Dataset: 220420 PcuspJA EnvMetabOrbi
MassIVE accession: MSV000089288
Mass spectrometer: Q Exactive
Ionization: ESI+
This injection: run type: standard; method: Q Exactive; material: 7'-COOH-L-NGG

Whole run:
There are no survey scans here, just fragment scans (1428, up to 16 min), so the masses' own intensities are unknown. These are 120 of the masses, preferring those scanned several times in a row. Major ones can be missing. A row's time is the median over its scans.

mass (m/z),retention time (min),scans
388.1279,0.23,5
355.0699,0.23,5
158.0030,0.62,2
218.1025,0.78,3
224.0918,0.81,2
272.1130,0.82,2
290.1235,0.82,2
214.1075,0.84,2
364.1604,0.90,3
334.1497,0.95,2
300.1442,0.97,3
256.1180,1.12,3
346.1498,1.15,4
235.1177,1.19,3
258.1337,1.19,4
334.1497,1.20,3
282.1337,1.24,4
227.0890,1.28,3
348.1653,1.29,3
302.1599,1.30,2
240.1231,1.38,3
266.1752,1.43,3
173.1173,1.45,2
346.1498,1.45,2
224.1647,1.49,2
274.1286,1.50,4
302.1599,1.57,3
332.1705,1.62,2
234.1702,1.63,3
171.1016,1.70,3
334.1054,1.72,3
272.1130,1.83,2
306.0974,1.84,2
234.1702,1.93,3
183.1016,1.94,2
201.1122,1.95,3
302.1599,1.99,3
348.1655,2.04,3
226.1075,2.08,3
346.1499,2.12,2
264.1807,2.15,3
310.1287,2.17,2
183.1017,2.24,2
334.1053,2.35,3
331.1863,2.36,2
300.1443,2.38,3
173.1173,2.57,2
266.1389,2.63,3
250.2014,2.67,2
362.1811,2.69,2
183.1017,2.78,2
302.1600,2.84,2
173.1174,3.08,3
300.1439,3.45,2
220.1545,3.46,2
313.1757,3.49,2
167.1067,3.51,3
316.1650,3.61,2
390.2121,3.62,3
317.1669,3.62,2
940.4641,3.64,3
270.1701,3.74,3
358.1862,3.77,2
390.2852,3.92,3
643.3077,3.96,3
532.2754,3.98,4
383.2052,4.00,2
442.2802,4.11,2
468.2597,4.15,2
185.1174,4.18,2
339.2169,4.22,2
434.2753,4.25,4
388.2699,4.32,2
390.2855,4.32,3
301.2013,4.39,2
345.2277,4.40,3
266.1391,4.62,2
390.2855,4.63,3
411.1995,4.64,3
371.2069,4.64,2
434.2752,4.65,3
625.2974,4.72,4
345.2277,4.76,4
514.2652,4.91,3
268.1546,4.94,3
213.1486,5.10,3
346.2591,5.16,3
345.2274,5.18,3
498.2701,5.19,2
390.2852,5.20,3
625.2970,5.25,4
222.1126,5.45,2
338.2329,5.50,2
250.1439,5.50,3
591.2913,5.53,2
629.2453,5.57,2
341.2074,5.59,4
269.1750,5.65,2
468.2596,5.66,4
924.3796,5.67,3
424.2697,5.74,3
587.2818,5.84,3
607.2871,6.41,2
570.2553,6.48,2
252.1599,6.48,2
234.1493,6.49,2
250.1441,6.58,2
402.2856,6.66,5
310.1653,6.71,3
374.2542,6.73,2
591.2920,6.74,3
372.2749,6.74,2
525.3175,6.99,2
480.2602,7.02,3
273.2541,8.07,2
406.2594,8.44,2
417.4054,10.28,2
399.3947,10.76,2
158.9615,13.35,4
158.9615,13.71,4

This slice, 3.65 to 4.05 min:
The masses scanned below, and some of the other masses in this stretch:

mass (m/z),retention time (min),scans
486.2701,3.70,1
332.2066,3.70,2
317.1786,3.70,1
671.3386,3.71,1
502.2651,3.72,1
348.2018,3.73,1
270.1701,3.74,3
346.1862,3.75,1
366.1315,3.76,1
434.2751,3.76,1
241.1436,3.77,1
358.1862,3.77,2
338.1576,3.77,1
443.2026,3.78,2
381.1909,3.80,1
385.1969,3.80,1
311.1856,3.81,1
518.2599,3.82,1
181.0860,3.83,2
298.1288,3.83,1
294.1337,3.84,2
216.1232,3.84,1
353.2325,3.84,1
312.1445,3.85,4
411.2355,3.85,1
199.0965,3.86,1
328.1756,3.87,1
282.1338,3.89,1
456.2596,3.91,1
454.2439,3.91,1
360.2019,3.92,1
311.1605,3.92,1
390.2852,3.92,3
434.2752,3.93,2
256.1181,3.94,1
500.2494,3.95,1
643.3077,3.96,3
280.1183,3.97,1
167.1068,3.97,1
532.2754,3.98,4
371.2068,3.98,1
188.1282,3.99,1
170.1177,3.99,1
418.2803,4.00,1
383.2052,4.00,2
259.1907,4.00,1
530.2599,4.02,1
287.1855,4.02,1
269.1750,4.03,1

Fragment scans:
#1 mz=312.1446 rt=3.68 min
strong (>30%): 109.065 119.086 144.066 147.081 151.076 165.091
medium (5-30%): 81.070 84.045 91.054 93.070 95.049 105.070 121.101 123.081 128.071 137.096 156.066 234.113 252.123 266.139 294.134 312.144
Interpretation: Composition C15H22NO6+; not identified further. Estimated probability 1.00. Class: Carboxylic acids and derivatives.
Assigned peaks: m/z 81.070 C6H9+; m/z 84.045 C4H6NO+; m/z 91.054 C7H7+; m/z 93.070 C7H9+; m/z 95.049 C6H7O+; m/z 105.070 C8H9+; m/z 109.065 C7H9O+; m/z 119.086 C9H11+ (C6H11NO6 lost); m/z 123.081 C8H11O+ (C7H11NO5 lost); m/z 128.071 C6H10NO2+ (C9H12O4 lost); m/z 144.066 C6H10NO3+ (C9H12O3 lost); m/z 147.081 C10H11O+ (C5H11NO5 lost); m/z 151.076 C9H11O2+ (C6H11NO4 lost); m/z 156.066 C7H10NO3+ (C8H12O3 lost); m/z 165.091 C10H13O2+ (C5H9NO4 lost); m/z 234.113 C13H16NO3+ (C2H6O3 lost); m/z 252.123 C13H18NO4+ (C2H4O2 lost); m/z 266.139 C14H20NO4+ (CH2O2 lost); m/z 294.134 C15H20NO5+ (H2O lost); m/z 312.144 C15H22NO6+ precursor

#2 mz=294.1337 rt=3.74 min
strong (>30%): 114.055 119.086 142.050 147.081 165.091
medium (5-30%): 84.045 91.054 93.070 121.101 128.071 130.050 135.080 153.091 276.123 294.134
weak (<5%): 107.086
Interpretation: Composition C15H20NO5+; not identified further. Estimated probability 1.00. Class: Carboxylic acids and derivatives.
Assigned peaks: m/z 84.045 C4H6NO+; m/z 91.054 C7H7+; m/z 93.070 C7H9+; m/z 107.086 C8H11+ (C7H9NO5 lost); m/z 114.055 C5H8NO2+ (C10H12O3 lost); m/z 119.086 C9H11+ (C6H9NO5 lost); m/z 128.071 C6H10NO2+ (C9H10O3 lost); m/z 130.050 C5H8NO3+ (C10H12O2 lost); m/z 135.080 C9H11O+ (C6H9NO4 lost); m/z 142.050 C6H8NO3+ (C9H12O2 lost); m/z 147.081 C10H11O+ (C5H9NO4 lost); m/z 153.091 C9H13O2+ (C6H7NO3 lost); m/z 165.091 C10H13O2+ (C5H7NO3 lost); m/z 276.123 C15H18NO4+ (H2O lost); m/z 294.134 C15H20NO5+ precursor

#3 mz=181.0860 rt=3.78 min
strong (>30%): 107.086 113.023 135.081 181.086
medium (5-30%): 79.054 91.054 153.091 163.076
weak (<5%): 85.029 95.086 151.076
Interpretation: Composition C10H13O3+; not identified further. Estimated probability 1.00.
Assigned peaks: m/z 79.054 C6H7+ (C4H6O3 lost); m/z 85.029 C4H5O2+ (C6H8O lost); m/z 91.054 C7H7+ (C3H6O3 lost); m/z 95.086 C7H11+ (C3H2O3 lost); m/z 107.086 C8H11+ (C2H2O3 lost); m/z 113.023 C5H5O3+ (C5H8 lost); m/z 135.081 C9H11O+ (CH2O2 lost); m/z 151.076 C9H11O2+ (CH2O lost); m/z 153.091 C9H13O2+ (CO lost); m/z 163.076 C10H11O2+ (H2O lost); m/z 181.086 C10H13O3+ precursor

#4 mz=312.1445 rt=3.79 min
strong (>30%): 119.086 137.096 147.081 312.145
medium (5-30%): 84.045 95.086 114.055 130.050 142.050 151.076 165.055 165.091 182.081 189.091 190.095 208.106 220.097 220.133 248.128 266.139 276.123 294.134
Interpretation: Composition C15H22NO6+; not identified further. Estimated probability 1.00.
Assigned peaks: m/z 84.045 C4H6NO+; m/z 95.086 C7H11+; m/z 114.055 C5H8NO2+ (C10H14O4 lost); m/z 119.086 C9H11+ (C6H11NO6 lost); m/z 130.050 C5H8NO3+ (C10H14O3 lost); m/z 142.050 C6H8NO3+ (C9H14O3 lost); m/z 147.081 C10H11O+ (C5H11NO5 lost); m/z 151.076 C9H11O2+ (C6H11NO4 lost); m/z 165.055 C9H9O3+ (C6H13NO3 lost); m/z 165.091 C10H13O2+ (C5H9NO4 lost); m/z 182.081 C9H12NO3+ (C6H10O3 lost); m/z 189.091 C12H13O2+ (C3H9NO4 lost); m/z 220.097 C12H14NO3+ (C3H8O3 lost); m/z 220.133 C13H18NO2+ (C2H4O4 lost); m/z 248.128 C14H18NO3+ (CH2O2 + H2O lost); m/z 266.139 C14H20NO4+ (CH2O2 lost); m/z 276.123 C15H18NO4+ (2 H2O lost); m/z 294.134 C15H20NO5+ (H2O lost); m/z 312.145 C15H22NO6+ precursor

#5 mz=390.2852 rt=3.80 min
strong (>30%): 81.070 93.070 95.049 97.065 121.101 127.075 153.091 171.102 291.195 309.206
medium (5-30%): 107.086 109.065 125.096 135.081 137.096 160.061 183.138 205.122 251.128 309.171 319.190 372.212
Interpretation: Composition C20H40NO6+; not identified further. Estimated probability 0.98.
Assigned peaks: m/z 81.070 C6H9+; m/z 93.070 C7H9+; m/z 95.049 C6H7O+; m/z 97.065 C6H9O+; m/z 107.086 C8H11+; m/z 109.065 C7H9O+; m/z 125.096 C8H13O+; m/z 127.075 C7H11O2+; m/z 135.081 C9H11O+; m/z 153.091 C9H13O2+; m/z 160.061 C6H10NO4+; m/z 171.102 C9H15O3+; m/z 183.138 C11H19O2+; m/z 205.122 C13H17O2+; m/z 291.195 C18H27O3+; m/z 309.206 C18H29O4+

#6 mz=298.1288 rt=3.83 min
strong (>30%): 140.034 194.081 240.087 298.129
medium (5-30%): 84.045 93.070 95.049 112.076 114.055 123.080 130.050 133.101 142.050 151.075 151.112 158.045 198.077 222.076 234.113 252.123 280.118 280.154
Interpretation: Composition C14H20NO6+; not identified further. Estimated probability 0.98.
Assigned peaks: m/z 84.045 C4H6NO+; m/z 93.070 C7H9+; m/z 95.049 C6H7O+; m/z 112.076 C6H10NO+ (C8H10O5 lost); m/z 114.055 C5H8NO2+ (C9H12O4 lost); m/z 123.080 C8H11O+ (C6H9NO5 lost); m/z 130.050 C5H8NO3+ (C9H12O3 lost); m/z 133.101 C10H13+ (C4H7NO6 lost); m/z 140.034 C6H6NO3+ (C8H14O3 lost); m/z 142.050 C6H8NO3+ (C8H12O3 lost); m/z 151.075 C9H11O2+ (C5H9NO4 lost); m/z 151.112 C10H15O+ (C4H5NO5 lost); m/z 158.045 C6H8NO4+ (C8H12O2 lost); m/z 194.081 C10H12NO3+ (C4H8O3 lost); m/z 198.077 C9H12NO4+ (C5H8O2 lost); m/z 222.076 C11H12NO4+ (C3H8O2 lost); m/z 234.113 C13H16NO3+ (CH2O2 + H2O lost); m/z 240.087 C11H14NO5+ (C3H6O lost); m/z 252.123 C13H18NO4+ (CH2O2 lost); m/z 280.118 C14H18NO5+ (H2O lost); m/z 298.129 C14H20NO6+ precursor

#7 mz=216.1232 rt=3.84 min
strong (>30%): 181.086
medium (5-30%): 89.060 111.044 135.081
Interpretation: Composition C10H18NO4+; not identified further. Estimated probability 1.00.
Assigned peaks: m/z 89.060 C4H9O2+ (C6H9NO2 lost); m/z 111.044 C6H7O2+ (C4H11NO2 lost); m/z 135.081 C9H11O+; m/z 181.086 C10H13O3+ (H2O + NH3 lost)

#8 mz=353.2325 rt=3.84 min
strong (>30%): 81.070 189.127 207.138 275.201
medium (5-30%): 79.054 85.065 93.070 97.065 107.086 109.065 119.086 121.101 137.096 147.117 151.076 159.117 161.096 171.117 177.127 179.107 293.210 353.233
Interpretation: Composition C20H33O5+; not identified further. Estimated probability 1.00.
Assigned peaks: m/z 79.054 C6H7+; m/z 81.070 C6H9+; m/z 85.065 C5H9O+; m/z 93.070 C7H9+; m/z 97.065 C6H9O+; m/z 107.086 C8H11+; m/z 109.065 C7H9O+; m/z 119.086 C9H11+; m/z 147.117 C11H15+; m/z 151.076 C9H11O2+; m/z 159.117 C12H15+ (C8H18O5 lost); m/z 161.096 C11H13O+ (C9H20O4 lost); m/z 171.117 C13H15+; m/z 177.127 C12H17O+ (C8H16O4 lost); m/z 179.107 C11H15O2+ (C9H18O3 lost); m/z 189.127 C13H17O+ (C7H16O4 lost); m/z 207.138 C13H19O2+ (C7H14O3 lost); m/z 275.201 C18H27O2+ (C2H6O3 lost); m/z 353.233 C20H33O5+ precursor

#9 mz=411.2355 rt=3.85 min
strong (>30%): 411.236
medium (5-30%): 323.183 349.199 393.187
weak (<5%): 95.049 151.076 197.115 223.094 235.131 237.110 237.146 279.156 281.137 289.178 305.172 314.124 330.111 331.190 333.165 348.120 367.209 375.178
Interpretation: Best ion formula, uncertain: C20H36NaO7+. Estimated probability 0.55.
Assigned peaks: m/z 95.049 C6H7O+; m/z 151.076 C9H11O2+; m/z 197.115 C9H18NaO3+; m/z 223.094 C10H16NaO4+ (C10H20O3 lost); m/z 235.131 C12H20NaO3+ (C8H16O4 lost); m/z 237.110 C11H18NaO4+ (C9H18O3 lost); m/z 237.146 C12H22NaO3+ (C8H14O4 lost); m/z 281.137 C13H22NaO5+ (C7H14O2 lost); m/z 289.178 C16H26NaO3+ (C4H10O4 lost); m/z 305.172 C16H26NaO4+ (C4H10O3 lost); m/z 323.183 C16H28NaO5+ (C4H8O2 lost); m/z 349.199 C18H30NaO5+ (C2H6O2 lost); m/z 367.209 C18H32NaO6+ (C2H4O lost); m/z 411.236 C20H36NaO7+ precursor

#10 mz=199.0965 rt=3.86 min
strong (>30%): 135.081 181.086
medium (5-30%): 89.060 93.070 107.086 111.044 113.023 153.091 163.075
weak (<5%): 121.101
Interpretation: C10H15O4+; most likely C10H14O4 as [M+H]+. No structure assigned. Estimated probability 0.92.
Assigned peaks: m/z 89.060 C4H9O2+ (C6H6O2 lost); m/z 93.070 C7H9+ (C3H6O4 lost); m/z 107.086 C8H11+ (C2H4O4 lost); m/z 111.044 C6H7O2+ (C4H8O2 lost); m/z 113.023 C5H5O3+ (C5H10O lost); m/z 135.081 C9H11O+ (CH2O2 + H2O lost); m/z 153.091 C9H13O2+ (CH2O2 lost); m/z 163.075 C10H11O2+ (2 H2O lost); m/z 181.086 C10H13O3+ (H2O lost)

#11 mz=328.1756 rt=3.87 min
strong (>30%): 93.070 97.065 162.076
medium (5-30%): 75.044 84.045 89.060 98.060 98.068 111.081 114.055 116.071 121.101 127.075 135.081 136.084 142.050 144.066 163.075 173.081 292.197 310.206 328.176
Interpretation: C16H26NO6+; most likely C16H25NO6 as [M+H]+. No structure assigned. Estimated probability 0.90.
Structure candidates for C16H25NO6 [M+H]+, most likely first: CC(=CCNC(CCCC(=O)O)C(=O)O)CCC=C(C)C(=O)O (in silico): 21%; other: 79%
Assigned peaks: m/z 75.044 C3H7O2+; m/z 84.045 C4H6NO+; m/z 89.060 C4H9O2+; m/z 93.070 C7H9+; m/z 97.065 C6H9O+; m/z 98.060 C5H8NO+; m/z 111.081 C7H11O+; m/z 114.055 C5H8NO2+; m/z 116.071 C5H10NO2+; m/z 127.075 C7H11O2+; m/z 135.081 C9H11O+ (C7H15NO5 lost); m/z 142.050 C6H8NO3+ (C10H18O3 lost); m/z 144.066 C6H10NO3+ (C10H16O3 lost); m/z 162.076 C6H12NO4+ (C10H14O2 lost); m/z 163.075 C10H11O2+ (C6H15NO4 lost); m/z 173.081 C8H13O4+ (C8H13NO2 lost); m/z 328.176 C16H26NO6+ precursor

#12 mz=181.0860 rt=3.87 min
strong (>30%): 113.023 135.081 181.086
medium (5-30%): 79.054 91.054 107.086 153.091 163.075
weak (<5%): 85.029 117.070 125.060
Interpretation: Comes out with scan 10, and the two masses fit one molecule, C10H14O4, as [M+H]+ there and [M+H-H2O]+ here. The ion is then C10H13O3+.
Assigned peaks: m/z 79.054 C6H7+ (C4H6O3 lost); m/z 85.029 C4H5O2+ (C6H8O lost); m/z 91.054 C7H7+ (C3H6O3 lost); m/z 107.086 C8H11+ (C2H2O3 lost); m/z 113.023 C5H5O3+ (C5H8 lost); m/z 117.070 C9H9+ (CH2O2 + H2O lost); m/z 125.060 C7H9O2+ (C3H4O lost); m/z 135.081 C9H11O+ (CH2O2 lost); m/z 153.091 C9H13O2+ (CO lost); m/z 163.075 C10H11O2+ (H2O lost); m/z 181.086 C10H13O3+ precursor

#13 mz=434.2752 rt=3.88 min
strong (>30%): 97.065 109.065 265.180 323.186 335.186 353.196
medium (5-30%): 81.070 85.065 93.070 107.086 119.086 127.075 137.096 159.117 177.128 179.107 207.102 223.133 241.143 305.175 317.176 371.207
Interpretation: C21H40NO8+; most likely C21H36O8 as [M+NH4]+. No structure assigned. Estimated probability 0.94.
Assigned peaks: m/z 81.070 C6H9+; m/z 85.065 C5H9O+; m/z 93.070 C7H9+; m/z 97.065 C6H9O+; m/z 107.086 C8H11+; m/z 109.065 C7H9O+; m/z 119.086 C9H11+; m/z 127.075 C7H11O2+; m/z 159.117 C12H15+; m/z 177.128 C12H17O+; m/z 179.107 C11H15O2+; m/z 207.102 C12H15O3+; m/z 223.133 C13H19O3+; m/z 241.143 C13H21O4+ (C8H19NO4 lost); m/z 305.175 C18H25O4+; m/z 317.176 C19H25O4+; m/z 323.186 C18H27O5+; m/z 335.186 C19H27O5+; m/z 353.196 C19H29O6+; m/z 371.207 C19H31O7+

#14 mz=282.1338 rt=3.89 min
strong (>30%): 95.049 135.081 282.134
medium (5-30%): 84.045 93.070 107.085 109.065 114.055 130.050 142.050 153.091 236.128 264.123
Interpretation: Composition C14H20NO5+; not identified further. Estimated probability 1.00. Class: Carboxylic acids and derivatives.
Assigned peaks: m/z 84.045 C4H6NO+ (C10H14O4 lost); m/z 93.070 C7H9+ (C7H11NO5 lost); m/z 95.049 C6H7O+ (C8H13NO4 lost); m/z 107.085 C8H11+ (C6H9NO5 lost); m/z 109.065 C7H9O+ (C7H11NO4 lost); m/z 114.055 C5H8NO2+ (C9H12O3 lost); m/z 130.050 C5H8NO3+ (C9H12O2 lost); m/z 135.081 C9H11O+ (C5H9NO4 lost); m/z 142.050 C6H8NO3+ (C8H12O2 lost); m/z 153.091 C9H13O2+ (C5H7NO3 lost); m/z 236.128 C13H18NO3+ (CH2O2 lost); m/z 264.123 C14H18NO4+ (H2O lost); m/z 282.134 C14H20NO5+ precursor

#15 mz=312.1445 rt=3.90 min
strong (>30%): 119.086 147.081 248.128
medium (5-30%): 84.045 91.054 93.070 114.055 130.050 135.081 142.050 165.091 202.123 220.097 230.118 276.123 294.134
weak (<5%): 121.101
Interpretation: C15H22NO6+; most likely C15H21NO6 as [M+H]+. No structure assigned. Estimated probability 0.86.
Assigned peaks: m/z 84.045 C4H6NO+; m/z 91.054 C7H7+; m/z 93.070 C7H9+; m/z 114.055 C5H8NO2+ (C10H14O4 lost); m/z 119.086 C9H11+ (C6H11NO6 lost); m/z 130.050 C5H8NO3+ (C10H14O3 lost); m/z 135.081 C9H11O+ (C6H11NO5 lost); m/z 142.050 C6H8NO3+ (C9H14O3 lost); m/z 147.081 C10H11O+ (C5H11NO5 lost); m/z 165.091 C10H13O2+ (C5H9NO4 lost); m/z 202.123 C13H16NO+ (C2H6O5 lost); m/z 220.097 C12H14NO3+ (C3H8O3 lost); m/z 230.118 C14H16NO2+; m/z 248.128 C14H18NO3+ (CH2O2 + H2O lost); m/z 276.123 C15H18NO4+ (2 H2O lost); m/z 294.134 C15H20NO5+ (H2O lost)

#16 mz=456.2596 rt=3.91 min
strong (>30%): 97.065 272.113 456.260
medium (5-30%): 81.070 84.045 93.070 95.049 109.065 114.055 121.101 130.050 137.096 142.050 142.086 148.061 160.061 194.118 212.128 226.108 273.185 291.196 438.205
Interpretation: Best ion formula, uncertain: C23H38NO8+. Estimated probability 0.59.
Assigned peaks: m/z 81.070 C6H9+; m/z 84.045 C4H6NO+; m/z 93.070 C7H9+; m/z 95.049 C6H7O+; m/z 97.065 C6H9O+; m/z 109.065 C7H9O+; m/z 114.055 C5H8NO2+; m/z 130.050 C5H8NO3+; m/z 142.050 C6H8NO3+; m/z 142.086 C7H12NO2+; m/z 148.061 C5H10NO4+; m/z 160.061 C6H10NO4+; m/z 194.118 C11H16NO2+; m/z 212.128 C11H18NO3+; m/z 226.108 C11H16NO4+; m/z 272.113 C12H18NO6+ (C11H20O2 lost); m/z 273.185 C18H25O2+ (C5H13NO6 lost); m/z 291.196 C18H27O3+ (C5H11NO5 lost); m/z 456.260 C23H38NO8+ precursor

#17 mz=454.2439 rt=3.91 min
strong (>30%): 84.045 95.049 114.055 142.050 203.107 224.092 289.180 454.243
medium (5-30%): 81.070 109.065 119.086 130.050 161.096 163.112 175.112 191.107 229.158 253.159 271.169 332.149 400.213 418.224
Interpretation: Composition C23H36NO8+; not identified further. Estimated probability 0.90.
Assigned peaks: m/z 81.070 C6H9+; m/z 84.045 C4H6NO+; m/z 95.049 C6H7O+; m/z 109.065 C7H9O+; m/z 114.055 C5H8NO2+; m/z 119.086 C9H11+; m/z 130.050 C5H8NO3+; m/z 142.050 C6H8NO3+; m/z 161.096 C11H13O+; m/z 163.112 C11H15O+; m/z 175.112 C12H15O+; m/z 191.107 C12H15O2+; m/z 203.107 C13H15O2+; m/z 224.092 C11H14NO4+; m/z 229.158 C16H21O+; m/z 271.169 C18H23O2+ (C5H13NO6 lost); m/z 289.180 C18H25O3+ (C5H11NO5 lost); m/z 400.213 C23H30NO5+ (3 H2O lost); m/z 418.224 C23H32NO6+ (2 H2O lost); m/z 454.243 C23H36NO8+ precursor

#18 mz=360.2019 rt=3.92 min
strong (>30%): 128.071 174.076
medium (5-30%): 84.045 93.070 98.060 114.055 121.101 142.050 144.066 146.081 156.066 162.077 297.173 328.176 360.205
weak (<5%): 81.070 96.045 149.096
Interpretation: Best ion formula, uncertain: C17H30NO7+. Estimated probability 0.58.
Assigned peaks: m/z 81.070 C6H9+; m/z 84.045 C4H6NO+; m/z 93.070 C7H9+; m/z 96.045 C5H6NO+; m/z 98.060 C5H8NO+; m/z 114.055 C5H8NO2+; m/z 128.071 C6H10NO2+; m/z 142.050 C6H8NO3+; m/z 144.066 C6H10NO3+; m/z 146.081 C6H12NO3+; m/z 149.096 C10H13O+; m/z 156.066 C7H10NO3+; m/z 162.077 C6H12NO4+ (C11H18O3 lost); m/z 174.076 C7H12NO4+ (C10H18O3 lost); m/z 328.176 C16H26NO6+ (CH4O lost); m/z 360.205 C17H30NO7+ precursor

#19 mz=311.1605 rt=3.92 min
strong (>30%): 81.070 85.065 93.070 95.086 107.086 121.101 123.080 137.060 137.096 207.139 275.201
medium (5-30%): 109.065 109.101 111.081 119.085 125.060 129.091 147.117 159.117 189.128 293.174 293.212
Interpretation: Composition C15H23N2O5+; not identified further. This ion alone may not settle the call. Estimated probability 0.91.
Assigned peaks: m/z 81.070 C6H9+; m/z 85.065 C5H9O+; m/z 93.070 C7H9+; m/z 95.086 C7H11+; m/z 107.086 C8H11+; m/z 109.065 C7H9O+; m/z 109.101 C8H13+; m/z 111.081 C7H11O+; m/z 119.085 C9H11+ (C6H12N2O5 lost); m/z 123.080 C8H11O+ (C7H12N2O4 lost); m/z 125.060 C7H9O2+ (C8H14N2O3 lost); m/z 129.091 C7H13O2+ (C8H10N2O3 lost); m/z 137.060 C8H9O2+ (C7H14N2O3 lost); m/z 147.117 C11H15+ (C4H8N2O5 lost); m/z 159.117 C12H15+ (C3H8N2O5 lost); m/z 189.128 C13H17O+ (C2H6N2O4 lost); m/z 207.139 C13H19O2+ (C2H4N2O3 lost)

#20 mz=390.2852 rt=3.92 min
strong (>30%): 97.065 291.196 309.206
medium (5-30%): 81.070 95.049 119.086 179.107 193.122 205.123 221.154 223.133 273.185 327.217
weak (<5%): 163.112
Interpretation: C20H40NO6+; most likely C20H36O6 as [M+NH4]+. No structure assigned. Estimated probability 0.95.
Assigned peaks: m/z 81.070 C6H9+; m/z 95.049 C6H7O+; m/z 97.065 C6H9O+; m/z 119.086 C9H11+; m/z 163.112 C11H15O+; m/z 179.107 C11H15O2+; m/z 193.122 C12H17O2+; m/z 205.123 C13H17O2+; m/z 273.185 C18H25O2+; m/z 291.196 C18H27O3+; m/z 309.206 C18H29O4+; m/z 327.217 C18H31O5+

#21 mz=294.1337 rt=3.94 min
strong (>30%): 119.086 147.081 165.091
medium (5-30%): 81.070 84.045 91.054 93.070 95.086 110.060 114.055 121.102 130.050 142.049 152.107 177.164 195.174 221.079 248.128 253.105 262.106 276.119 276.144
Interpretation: Composition C15H20NO5+; not identified further. Estimated probability 1.00. Class: Carboxylic acids and derivatives.
Assigned peaks: m/z 81.070 C6H9+; m/z 84.045 C4H6NO+; m/z 91.054 C7H7+; m/z 93.070 C7H9+; m/z 95.086 C7H11+ (C8H9NO5 lost); m/z 110.060 C6H8NO+ (C9H12O4 lost); m/z 114.055 C5H8NO2+ (C10H12O3 lost); m/z 119.086 C9H11+ (C6H9NO5 lost); m/z 130.050 C5H8NO3+ (C10H12O2 lost); m/z 142.049 C6H8NO3+ (C9H12O2 lost); m/z 147.081 C10H11O+ (C5H9NO4 lost); m/z 152.107 C9H14NO+ (C6H6O4 lost); m/z 165.091 C10H13O2+ (C5H7NO3 lost); m/z 248.128 C14H18NO3+ (CH2O2 lost)

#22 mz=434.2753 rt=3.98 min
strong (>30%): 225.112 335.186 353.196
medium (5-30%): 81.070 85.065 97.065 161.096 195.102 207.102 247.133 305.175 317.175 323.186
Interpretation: C21H40NO8+; most likely C21H36O8 as [M+NH4]+. No structure assigned. Estimated probability 0.92.
Assigned peaks: m/z 81.070 C6H9+; m/z 85.065 C5H9O+; m/z 97.065 C6H9O+; m/z 161.096 C11H13O+; m/z 195.102 C11H15O3+; m/z 207.102 C12H15O3+; m/z 225.112 C12H17O4+; m/z 305.175 C18H25O4+; m/z 317.175 C19H25O4+; m/z 323.186 C18H27O5+; m/z 335.186 C19H27O5+; m/z 353.196 C19H29O6+

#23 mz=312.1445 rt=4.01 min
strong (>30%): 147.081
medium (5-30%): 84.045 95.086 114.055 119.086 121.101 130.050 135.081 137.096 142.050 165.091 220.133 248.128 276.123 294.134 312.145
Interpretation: C15H22NO6+; most likely C15H21NO6 as [M+H]+. No structure assigned. Estimated probability 0.86.
Assigned peaks: m/z 84.045 C4H6NO+; m/z 95.086 C7H11+; m/z 114.055 C5H8NO2+ (C10H14O4 lost); m/z 119.086 C9H11+ (C6H11NO6 lost); m/z 130.050 C5H8NO3+ (C10H14O3 lost); m/z 135.081 C9H11O+ (C6H11NO5 lost); m/z 142.050 C6H8NO3+ (C9H14O3 lost); m/z 147.081 C10H11O+ (C5H11NO5 lost); m/z 165.091 C10H13O2+ (C5H9NO4 lost); m/z 220.133 C13H18NO2+ (C2H4O4 lost); m/z 248.128 C14H18NO3+ (CH2O2 + H2O lost); m/z 276.123 C15H18NO4+ (2 H2O lost); m/z 294.134 C15H20NO5+ (H2O lost); m/z 312.145 C15H22NO6+ precursor

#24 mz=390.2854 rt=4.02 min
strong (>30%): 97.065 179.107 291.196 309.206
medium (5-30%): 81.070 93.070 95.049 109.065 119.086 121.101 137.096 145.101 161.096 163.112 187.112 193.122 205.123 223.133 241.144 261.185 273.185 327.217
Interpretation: C20H40NO6+; most likely C20H36O6 as [M+NH4]+. No structure assigned. Estimated probability 0.96.
Assigned peaks: m/z 81.070 C6H9+; m/z 93.070 C7H9+; m/z 95.049 C6H7O+; m/z 97.065 C6H9O+; m/z 109.065 C7H9O+; m/z 119.086 C9H11+; m/z 145.101 C11H13+; m/z 161.096 C11H13O+; m/z 163.112 C11H15O+; m/z 179.107 C11H15O2+; m/z 187.112 C13H15O+; m/z 193.122 C12H17O2+; m/z 205.123 C13H17O2+; m/z 261.185 C17H25O2+; m/z 273.185 C18H25O2+; m/z 291.196 C18H27O3+; m/z 309.206 C18H29O4+; m/z 327.217 C18H31O5+

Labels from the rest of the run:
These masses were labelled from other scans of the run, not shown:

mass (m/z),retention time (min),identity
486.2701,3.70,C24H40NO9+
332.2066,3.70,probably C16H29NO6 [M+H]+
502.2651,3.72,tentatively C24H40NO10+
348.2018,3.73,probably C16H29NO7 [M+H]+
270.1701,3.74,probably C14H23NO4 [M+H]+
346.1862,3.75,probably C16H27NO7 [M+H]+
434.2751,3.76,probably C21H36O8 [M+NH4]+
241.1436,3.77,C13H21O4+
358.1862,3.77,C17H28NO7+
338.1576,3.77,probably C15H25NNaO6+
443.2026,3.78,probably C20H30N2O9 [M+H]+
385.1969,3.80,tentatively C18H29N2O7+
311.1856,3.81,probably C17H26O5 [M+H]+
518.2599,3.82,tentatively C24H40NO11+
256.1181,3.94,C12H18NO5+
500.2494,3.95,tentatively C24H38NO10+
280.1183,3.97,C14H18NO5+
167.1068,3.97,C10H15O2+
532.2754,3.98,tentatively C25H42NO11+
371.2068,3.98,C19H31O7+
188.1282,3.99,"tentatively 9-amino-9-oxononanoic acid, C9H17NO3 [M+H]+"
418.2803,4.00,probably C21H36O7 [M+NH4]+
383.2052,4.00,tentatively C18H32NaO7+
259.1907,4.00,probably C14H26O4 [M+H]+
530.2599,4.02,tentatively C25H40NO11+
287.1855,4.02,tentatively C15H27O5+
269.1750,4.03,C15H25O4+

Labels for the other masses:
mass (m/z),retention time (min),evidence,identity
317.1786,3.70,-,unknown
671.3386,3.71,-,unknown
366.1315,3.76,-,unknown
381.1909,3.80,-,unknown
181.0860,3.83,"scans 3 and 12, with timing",probably [M+H-H2O]+ of the molecule that gives 199.0965 (C10H14O4)
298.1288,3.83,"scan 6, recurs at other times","C14H20NO6+ (perhaps background, or a peak's tail)"
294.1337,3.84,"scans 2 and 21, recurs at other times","C15H20NO5+ (perhaps background, or a peak's tail)"
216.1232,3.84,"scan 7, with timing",probably [M+NH4]+ of the molecule that gives 199.0965 (C10H14O4)
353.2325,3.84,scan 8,C20H33O5+
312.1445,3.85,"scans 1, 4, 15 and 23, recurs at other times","probably C15H21NO6 [M+H]+ (perhaps background, or a peak's tail)"
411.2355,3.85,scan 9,tentatively C20H36NaO7+
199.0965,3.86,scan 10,probably C10H14O4 [M+H]+
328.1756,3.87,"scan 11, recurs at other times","probably C16H25NO6 [M+H]+ (perhaps background, or a peak's tail)"
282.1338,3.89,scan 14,C14H20NO5+
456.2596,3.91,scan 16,tentatively C23H38NO8+
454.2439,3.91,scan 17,C23H36NO8+
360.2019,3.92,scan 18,tentatively C17H30NO7+
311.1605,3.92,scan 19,probably C15H23N2O5+
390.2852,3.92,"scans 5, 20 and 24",probably C20H36O6 [M+NH4]+
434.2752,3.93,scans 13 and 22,probably C21H36O8 [M+NH4]+
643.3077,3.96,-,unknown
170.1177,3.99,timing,probably [M+H-H2O]+ of the molecule that gives 188.1282 (tentatively 9-amino-9-oxononanoic acid)

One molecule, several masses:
- At 3.86 min, 3 masses probably come from one molecule, C10H14O4: 199.0965 [M+H]+, 216.1232 [M+NH4]+ and 181.0860 [M+H-H2O]+.
- At 3.99 min, 2 masses probably come from one molecule, tentatively 9-amino-9-oxononanoic acid (C9H17NO3): 188.1282 [M+H]+ and 170.1177 [M+H-H2O]+.